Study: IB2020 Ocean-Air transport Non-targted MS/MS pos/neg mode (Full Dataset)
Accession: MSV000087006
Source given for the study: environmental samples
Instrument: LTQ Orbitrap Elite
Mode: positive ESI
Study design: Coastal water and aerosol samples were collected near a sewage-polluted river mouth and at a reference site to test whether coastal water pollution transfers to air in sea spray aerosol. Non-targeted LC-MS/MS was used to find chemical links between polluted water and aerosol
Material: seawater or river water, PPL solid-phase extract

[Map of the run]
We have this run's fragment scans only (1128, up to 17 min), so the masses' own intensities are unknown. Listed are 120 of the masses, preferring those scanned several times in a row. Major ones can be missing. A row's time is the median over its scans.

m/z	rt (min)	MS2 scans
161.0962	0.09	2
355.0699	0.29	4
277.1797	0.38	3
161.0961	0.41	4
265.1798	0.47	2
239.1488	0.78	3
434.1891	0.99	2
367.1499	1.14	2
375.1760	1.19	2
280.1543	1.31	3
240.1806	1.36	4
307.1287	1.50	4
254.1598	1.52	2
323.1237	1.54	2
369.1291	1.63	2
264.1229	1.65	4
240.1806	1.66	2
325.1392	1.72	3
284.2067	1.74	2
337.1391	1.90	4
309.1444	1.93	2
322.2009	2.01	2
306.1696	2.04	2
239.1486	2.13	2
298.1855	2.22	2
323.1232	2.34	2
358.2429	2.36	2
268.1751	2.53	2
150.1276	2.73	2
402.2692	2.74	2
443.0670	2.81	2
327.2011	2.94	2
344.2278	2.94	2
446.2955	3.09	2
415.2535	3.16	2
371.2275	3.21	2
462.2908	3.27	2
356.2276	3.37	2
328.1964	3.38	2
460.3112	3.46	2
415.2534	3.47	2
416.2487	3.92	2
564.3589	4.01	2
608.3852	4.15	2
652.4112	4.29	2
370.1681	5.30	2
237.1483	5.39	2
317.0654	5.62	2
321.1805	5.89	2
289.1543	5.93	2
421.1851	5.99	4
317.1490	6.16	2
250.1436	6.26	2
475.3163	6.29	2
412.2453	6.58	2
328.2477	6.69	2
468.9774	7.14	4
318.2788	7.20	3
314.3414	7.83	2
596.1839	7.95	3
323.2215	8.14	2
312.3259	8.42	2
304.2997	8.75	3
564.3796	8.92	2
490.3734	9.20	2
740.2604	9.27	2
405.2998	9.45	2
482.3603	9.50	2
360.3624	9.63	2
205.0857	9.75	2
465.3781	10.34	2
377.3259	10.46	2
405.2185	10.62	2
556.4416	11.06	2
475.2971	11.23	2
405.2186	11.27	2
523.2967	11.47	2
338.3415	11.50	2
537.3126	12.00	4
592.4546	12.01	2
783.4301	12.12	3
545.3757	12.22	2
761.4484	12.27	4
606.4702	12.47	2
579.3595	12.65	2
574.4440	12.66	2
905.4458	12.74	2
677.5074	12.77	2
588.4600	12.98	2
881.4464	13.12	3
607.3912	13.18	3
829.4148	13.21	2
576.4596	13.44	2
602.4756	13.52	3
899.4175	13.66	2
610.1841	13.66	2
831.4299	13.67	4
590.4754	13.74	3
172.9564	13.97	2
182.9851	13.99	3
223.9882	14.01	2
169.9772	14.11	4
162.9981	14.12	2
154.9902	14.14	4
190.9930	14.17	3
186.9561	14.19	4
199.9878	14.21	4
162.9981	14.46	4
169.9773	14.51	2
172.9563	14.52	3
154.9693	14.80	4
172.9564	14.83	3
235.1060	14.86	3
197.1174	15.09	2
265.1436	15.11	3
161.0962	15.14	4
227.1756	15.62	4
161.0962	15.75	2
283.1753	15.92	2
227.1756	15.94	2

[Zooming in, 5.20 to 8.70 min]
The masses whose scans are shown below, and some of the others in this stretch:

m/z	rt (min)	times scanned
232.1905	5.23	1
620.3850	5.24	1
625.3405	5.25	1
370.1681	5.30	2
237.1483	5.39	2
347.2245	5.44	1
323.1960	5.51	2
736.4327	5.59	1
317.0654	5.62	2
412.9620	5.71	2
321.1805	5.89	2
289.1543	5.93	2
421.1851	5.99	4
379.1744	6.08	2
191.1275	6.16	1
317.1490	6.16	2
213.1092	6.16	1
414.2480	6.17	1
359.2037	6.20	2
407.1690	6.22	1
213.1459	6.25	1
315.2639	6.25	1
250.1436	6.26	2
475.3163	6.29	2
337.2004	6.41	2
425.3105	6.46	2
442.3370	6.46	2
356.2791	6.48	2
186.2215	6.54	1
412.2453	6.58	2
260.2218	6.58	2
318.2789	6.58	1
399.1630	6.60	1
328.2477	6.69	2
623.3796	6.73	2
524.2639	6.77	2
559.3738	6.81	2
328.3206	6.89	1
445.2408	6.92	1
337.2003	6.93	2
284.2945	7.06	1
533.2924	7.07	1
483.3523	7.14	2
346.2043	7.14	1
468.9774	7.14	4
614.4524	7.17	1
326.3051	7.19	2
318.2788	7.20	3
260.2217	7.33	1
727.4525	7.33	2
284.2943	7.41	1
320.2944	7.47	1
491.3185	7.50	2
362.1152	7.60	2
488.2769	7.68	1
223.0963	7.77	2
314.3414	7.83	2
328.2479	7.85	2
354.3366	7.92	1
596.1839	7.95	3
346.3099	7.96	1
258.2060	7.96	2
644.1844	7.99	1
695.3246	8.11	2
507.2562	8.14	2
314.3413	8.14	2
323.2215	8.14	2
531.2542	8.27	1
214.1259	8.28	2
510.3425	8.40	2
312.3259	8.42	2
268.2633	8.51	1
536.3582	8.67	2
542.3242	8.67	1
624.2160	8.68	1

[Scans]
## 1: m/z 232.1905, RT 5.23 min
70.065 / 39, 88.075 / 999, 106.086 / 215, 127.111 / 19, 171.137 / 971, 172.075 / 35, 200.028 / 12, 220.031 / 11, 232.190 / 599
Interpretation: Fragment formulas: 171.137 C10H19O2+, 106.086 C4H12NO2+, 88.075 C4H10NO+. Ion C12H26NO3+, likely [M+H]+ of C12H25NO3; structure open. Class: Fatty Acyls.
Ranked candidates for C12H25NO3 [M+H]+:
  N,N-bis(2-hydroxyethyl)octanamide, CCCCCCCC(=O)N(CCO)CCO (0.41)
  2-(2-hydroxyethylamino)ethyl octanoate, CCCCCCCC(=O)OCCNCCO (0.20)
  something else (0.39)

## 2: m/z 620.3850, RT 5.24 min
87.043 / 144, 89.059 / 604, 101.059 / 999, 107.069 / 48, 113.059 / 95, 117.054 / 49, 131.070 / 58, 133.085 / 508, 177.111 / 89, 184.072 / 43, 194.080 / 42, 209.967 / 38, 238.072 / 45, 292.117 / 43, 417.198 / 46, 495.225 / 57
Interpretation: Assigned ions: 133.085 C6H13O3+, 101.059 C5H9O2+, 89.059 C4H9O2+. [M+NH4]+ of C27H54O14; best candidate, uncertain: CCOC(=O)CCOCCOCCOCCOCCOCCOCCOCCOCCOCCOCCOCCO.
Ranked candidates for C27H54O14 [M+NH4]+:
  CCOC(=O)CCOCCOCCOCCOCCOCCOCCOCCOCCOCCOCCOCCO (0.51)
  CCC(=O)OCCOCCOCCOCCOCCOCCOCCOCCOCCOCCOCCOCCO (in silico) (0.03)
  something else (0.46)

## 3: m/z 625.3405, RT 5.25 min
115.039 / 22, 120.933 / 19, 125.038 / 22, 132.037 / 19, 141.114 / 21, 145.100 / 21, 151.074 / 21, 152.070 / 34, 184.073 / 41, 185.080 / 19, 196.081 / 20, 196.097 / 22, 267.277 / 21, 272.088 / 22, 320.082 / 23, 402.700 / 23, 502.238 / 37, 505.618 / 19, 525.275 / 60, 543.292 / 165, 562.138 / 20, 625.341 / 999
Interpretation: Elutes with scan 2, and the two masses fit one molecule, C27H54O14, as [M+NH4]+ there and [M+Na]+ here. The ion is then C27H54NaO14+.

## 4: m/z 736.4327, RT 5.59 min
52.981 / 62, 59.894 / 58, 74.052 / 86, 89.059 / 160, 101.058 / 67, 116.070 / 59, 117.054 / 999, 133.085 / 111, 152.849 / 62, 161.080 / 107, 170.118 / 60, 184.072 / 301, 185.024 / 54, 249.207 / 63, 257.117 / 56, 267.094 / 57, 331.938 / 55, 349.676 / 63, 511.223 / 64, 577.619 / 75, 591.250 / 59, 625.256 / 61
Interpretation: Small ions: 161.080 C7H13O4+, 133.085 C6H13O3+, 117.054 C5H9O3+, 116.070 C5H10NO2+, 89.059 C4H9O2+.

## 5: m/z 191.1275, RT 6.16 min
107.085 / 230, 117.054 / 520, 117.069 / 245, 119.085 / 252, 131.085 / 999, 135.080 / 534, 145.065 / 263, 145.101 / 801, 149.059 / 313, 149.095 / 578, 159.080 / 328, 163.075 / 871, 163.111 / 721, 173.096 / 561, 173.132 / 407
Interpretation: The ion is C9H19O4+. This scan alone may not settle the call.

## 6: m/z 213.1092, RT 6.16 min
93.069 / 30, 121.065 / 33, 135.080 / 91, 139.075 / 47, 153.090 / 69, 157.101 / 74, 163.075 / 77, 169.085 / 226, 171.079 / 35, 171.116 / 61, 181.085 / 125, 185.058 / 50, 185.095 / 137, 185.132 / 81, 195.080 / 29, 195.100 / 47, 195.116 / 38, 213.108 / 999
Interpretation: The ion is C9H18NaO4+. Another ion of the same compound would help confirm this.

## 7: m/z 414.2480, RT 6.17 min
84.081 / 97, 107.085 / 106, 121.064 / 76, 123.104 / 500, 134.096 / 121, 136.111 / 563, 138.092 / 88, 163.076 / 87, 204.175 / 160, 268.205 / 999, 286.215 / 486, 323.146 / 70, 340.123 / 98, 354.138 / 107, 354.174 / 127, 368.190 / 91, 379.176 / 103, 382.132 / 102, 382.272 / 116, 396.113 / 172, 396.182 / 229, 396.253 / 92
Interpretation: Best ion formula, uncertain: C21H36NO7+. This scan alone may not settle the call.

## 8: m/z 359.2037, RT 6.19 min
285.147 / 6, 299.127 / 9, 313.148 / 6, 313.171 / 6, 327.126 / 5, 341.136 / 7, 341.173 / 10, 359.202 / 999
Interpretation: The ion is C14H27N6O5+. This scan alone may not settle the call.

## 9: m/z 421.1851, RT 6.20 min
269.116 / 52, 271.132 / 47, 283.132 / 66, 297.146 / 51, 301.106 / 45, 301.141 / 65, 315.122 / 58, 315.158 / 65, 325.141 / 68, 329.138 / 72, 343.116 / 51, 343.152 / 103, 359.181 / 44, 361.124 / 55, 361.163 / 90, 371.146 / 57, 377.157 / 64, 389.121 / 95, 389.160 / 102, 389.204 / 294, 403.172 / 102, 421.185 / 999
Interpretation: Assigned ions: 403.172 C22H27O7+, 343.152 C20H23O5+. Ion C22H29O8+, likely [M+H]+ of C22H28O8; structure open.

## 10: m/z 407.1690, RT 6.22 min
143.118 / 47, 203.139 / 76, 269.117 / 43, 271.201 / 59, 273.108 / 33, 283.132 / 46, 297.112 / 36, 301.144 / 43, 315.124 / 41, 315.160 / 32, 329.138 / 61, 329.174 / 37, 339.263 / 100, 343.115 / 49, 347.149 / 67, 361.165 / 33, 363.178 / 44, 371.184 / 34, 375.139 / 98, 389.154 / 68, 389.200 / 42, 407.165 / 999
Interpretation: Precursor loses CO2 to 363.178. Small ions: 143.118 C7H15N2O+.

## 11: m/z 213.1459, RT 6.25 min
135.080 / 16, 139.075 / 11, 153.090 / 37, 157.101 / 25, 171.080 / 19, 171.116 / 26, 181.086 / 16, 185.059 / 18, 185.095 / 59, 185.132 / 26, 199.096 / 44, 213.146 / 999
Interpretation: Small ions: 153.090 C9H13O2+, 139.075 C8H11O2+.

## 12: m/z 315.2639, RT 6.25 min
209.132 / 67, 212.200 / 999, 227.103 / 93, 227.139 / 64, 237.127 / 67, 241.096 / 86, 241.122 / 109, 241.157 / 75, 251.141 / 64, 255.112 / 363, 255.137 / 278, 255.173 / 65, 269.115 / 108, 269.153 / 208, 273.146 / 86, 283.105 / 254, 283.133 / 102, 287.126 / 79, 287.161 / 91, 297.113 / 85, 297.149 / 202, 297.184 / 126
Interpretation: Best ion formula, uncertain: C17H35N2O3+. This scan alone may not settle the call.

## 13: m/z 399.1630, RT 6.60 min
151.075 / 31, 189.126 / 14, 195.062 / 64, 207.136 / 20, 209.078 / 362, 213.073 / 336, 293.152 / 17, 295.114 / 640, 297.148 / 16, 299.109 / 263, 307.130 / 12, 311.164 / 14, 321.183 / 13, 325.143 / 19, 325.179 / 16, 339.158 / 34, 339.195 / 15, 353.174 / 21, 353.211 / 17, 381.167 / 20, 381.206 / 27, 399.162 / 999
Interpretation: Ion C17H28NaO9+, likely [M+Na]+ of C17H28O9; structure open. Class: Carboxylic acids and derivatives.
Ranked candidates for C17H28O9 [M+Na]+:
  COC(=O)CC(C)OC(=O)CC(C)OC(=O)CC(C)OC(=O)CC(C)O (in silico) (0.20)
  something else (0.80)

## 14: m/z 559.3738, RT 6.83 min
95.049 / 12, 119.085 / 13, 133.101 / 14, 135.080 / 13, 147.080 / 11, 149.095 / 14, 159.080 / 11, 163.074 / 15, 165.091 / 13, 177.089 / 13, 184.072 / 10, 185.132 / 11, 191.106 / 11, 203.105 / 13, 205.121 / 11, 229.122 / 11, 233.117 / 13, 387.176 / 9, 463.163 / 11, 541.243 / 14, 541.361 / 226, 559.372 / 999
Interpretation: Fragments: 541.361 C32H49N2O5+, 163.074 C10H11O2+, 149.095 C10H13O+. Best ion formula, uncertain: C32H51N2O6+.

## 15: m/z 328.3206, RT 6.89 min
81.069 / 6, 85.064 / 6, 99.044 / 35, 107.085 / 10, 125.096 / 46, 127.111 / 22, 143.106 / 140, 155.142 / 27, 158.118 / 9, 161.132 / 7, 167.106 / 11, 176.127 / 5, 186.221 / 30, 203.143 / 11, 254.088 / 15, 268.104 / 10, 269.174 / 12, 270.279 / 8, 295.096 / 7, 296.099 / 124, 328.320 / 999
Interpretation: Assigned product ions: 186.221 C12H28N+, 155.142 C10H19O+, 143.106 C8H15O2+, 127.111 C8H15O+, 125.096 C8H13O+, 99.044 C5H7O2+. Best ion formula, uncertain: C20H42NO2+.

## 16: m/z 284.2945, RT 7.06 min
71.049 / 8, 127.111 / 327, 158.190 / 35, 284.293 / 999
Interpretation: The ion is C18H38NO+.

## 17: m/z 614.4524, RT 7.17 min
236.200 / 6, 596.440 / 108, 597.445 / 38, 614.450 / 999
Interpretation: Assigned ions: 596.440 C36H58N3O4+, 236.200 C15H26NO+. Best ion formula, uncertain: C36H60N3O5+.

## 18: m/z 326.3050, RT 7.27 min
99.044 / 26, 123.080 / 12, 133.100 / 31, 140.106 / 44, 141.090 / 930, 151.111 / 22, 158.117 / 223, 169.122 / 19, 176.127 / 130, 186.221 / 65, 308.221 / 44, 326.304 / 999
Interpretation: Fragments: 186.221 C12H28N+, 158.117 C8H16NO2+, 141.090 C8H13O2+, 140.106 C8H14NO+. The ion is C20H40NO2+.

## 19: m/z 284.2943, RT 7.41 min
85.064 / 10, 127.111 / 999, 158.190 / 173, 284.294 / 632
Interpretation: The ion is C18H38NO+.

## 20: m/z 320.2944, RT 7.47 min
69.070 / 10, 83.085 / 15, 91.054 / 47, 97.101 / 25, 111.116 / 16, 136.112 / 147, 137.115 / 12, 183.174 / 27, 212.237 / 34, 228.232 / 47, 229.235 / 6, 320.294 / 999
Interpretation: The ion is C21H38NO+. Class: Benzene and substituted derivatives.

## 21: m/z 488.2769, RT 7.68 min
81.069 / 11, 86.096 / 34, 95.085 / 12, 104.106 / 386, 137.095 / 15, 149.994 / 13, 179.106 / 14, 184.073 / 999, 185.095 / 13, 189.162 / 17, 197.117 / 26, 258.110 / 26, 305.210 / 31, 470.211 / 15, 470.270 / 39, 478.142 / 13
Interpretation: Lipid: LPC 16:4 (C24H42NO7P, [M+H]+). The chain is known only by its carbons and double bonds.

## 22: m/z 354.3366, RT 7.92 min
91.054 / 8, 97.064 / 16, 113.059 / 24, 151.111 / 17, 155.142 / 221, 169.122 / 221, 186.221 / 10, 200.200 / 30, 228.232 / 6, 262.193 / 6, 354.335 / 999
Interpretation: The ion is C22H44NO2+.

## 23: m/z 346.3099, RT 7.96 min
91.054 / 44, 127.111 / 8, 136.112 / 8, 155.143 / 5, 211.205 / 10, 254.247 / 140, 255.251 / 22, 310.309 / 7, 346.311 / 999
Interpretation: Ion C23H40NO+, likely [M]+ of C23H40NO; structure open. Class: Benzene and substituted derivatives.
Ranked candidates for C23H40NO [M]+:
  CC(=O)CCCCCCCCCCCC[N+](C)(C)Cc1ccccc1 (0.06)
  CCCCCCCCCCCC(=O)CC[N+](C)(C)Cc1ccccc1 (in silico) (0.04)
  CCCCCCCCC(=O)CCCCC[N+](C)(C)Cc1ccccc1 (in silico) (0.03)
  something else (0.87)

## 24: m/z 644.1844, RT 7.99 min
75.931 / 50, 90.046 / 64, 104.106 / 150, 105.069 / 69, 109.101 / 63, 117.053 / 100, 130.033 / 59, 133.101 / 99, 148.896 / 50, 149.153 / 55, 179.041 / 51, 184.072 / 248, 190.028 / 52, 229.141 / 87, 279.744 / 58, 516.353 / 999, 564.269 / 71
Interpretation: Small ions: 133.101 C10H13+, 109.101 C8H13+, 105.069 C8H9+.

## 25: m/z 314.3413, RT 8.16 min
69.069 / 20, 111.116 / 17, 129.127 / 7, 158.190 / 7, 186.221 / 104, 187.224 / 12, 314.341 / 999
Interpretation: Ion C20H44NO+, likely [M]+ of C20H44NO; structure open.
Ranked candidates for C20H44NO [M]+:
  decyl-(8-hydroxyoctyl)-dimethylazanium, CCCCCCCCCC[N+](C)(C)CCCCCCCCO (0.17)
  something else (0.83)

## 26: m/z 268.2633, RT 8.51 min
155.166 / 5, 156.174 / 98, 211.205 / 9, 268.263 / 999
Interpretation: The ion is C17H34NO+.

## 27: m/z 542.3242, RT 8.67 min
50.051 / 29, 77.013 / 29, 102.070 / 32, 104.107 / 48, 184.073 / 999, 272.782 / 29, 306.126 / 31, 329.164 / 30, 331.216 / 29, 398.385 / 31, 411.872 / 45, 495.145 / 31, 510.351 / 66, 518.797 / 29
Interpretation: lysophosphatidylcholine; LPC 20:5; C28H48NO7P; [M+H]+.

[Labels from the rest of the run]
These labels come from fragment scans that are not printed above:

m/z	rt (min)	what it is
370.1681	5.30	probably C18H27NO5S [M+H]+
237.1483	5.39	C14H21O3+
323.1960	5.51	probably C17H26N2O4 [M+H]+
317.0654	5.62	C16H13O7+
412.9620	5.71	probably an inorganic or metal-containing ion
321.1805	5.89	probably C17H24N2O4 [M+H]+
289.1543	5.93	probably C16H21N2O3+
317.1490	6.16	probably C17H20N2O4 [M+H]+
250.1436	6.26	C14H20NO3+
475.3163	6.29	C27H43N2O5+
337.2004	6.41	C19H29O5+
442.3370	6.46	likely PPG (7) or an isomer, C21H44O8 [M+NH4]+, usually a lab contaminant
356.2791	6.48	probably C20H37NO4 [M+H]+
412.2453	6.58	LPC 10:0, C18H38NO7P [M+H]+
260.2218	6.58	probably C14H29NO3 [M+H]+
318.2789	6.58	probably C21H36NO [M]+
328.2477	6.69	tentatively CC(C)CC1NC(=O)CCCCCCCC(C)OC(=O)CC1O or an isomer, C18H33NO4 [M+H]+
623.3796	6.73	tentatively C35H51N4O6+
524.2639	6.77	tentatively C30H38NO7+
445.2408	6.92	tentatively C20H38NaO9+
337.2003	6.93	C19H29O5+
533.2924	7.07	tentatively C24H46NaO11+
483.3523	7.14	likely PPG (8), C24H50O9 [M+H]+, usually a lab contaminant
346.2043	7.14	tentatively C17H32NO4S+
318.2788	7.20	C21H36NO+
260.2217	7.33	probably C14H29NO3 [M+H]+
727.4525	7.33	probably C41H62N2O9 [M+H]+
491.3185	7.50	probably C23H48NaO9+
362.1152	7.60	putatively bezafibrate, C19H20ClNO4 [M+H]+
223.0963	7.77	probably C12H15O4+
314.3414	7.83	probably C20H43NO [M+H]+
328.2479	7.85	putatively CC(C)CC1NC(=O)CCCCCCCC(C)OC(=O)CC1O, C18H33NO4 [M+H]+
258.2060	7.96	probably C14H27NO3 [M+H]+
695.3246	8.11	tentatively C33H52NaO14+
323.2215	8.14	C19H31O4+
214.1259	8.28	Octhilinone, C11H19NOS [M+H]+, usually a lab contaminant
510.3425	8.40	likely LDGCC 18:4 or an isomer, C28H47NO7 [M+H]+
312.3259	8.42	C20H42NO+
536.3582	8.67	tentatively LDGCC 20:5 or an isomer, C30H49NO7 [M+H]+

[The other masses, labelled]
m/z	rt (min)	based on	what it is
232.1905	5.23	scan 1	probably C12H25NO3 [M+H]+
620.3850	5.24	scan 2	tentatively CCOC(=O)CCOCCOCCOCCOCCOCCOCCOCCOCCOCCOCCOCCO, C27H54O14 [M+NH4]+, usually a lab contaminant
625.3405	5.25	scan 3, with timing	probably [M+Na]+ of the molecule that gives 620.3850 (tentatively CCOC(=O)CCOCCOCCOCCOCCOCCOCCOCCOCCOCCOCCOCCO), usually a lab contaminant
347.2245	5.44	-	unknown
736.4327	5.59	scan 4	unknown
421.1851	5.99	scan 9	probably C22H28O8 [M+H]+
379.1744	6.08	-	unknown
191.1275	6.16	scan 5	probably C9H19O4+
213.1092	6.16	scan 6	probably C9H18NaO4+
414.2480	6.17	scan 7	tentatively C21H36NO7+
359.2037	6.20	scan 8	probably C14H27N6O5+
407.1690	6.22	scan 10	unknown
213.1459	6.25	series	likely a PEG-type polymer or detergent, one of a series with steps of C2H4O
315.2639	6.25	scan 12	tentatively C17H35N2O3+
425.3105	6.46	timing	probably [M+H]+ of the molecule that gives 442.3370 (likely PPG (7) or an isomer), usually a lab contaminant
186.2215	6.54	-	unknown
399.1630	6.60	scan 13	probably C17H28O9 [M+Na]+
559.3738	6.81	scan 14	tentatively C32H51N2O6+
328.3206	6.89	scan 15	tentatively C20H42NO2+
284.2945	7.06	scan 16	C18H38NO+
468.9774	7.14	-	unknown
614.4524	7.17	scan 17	tentatively C36H60N3O5+
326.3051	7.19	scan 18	C20H40NO2+
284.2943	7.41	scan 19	C18H38NO+
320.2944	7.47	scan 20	C21H38NO+
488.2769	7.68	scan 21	LPC 16:4, C24H42NO7P [M+H]+
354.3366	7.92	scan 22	C22H44NO2+
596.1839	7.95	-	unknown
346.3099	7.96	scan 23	probably C23H40NO [M]+
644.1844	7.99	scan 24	unknown
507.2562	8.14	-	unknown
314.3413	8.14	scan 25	probably C20H44NO [M]+
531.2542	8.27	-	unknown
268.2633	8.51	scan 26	C17H34NO+
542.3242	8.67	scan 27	LPC 20:5, C28H48NO7P [M+H]+
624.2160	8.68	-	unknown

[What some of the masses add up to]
- At 5.24 min, 2 masses probably come from one molecule, tentatively CCOC(=O)CCOCCOCCOCCOCCOCCOCCOCCOCCOCCOCCOCCO (C27H54O14), usually a lab contaminant: 620.3850 [M+NH4]+ and 625.3405 [M+Na]+.
- At 6.46 min, 2 masses probably come from one molecule, likely PPG (7) or an isomer (C21H44O8), usually a lab contaminant: 442.3370 [M+NH4]+ and 425.3105 [M+H]+.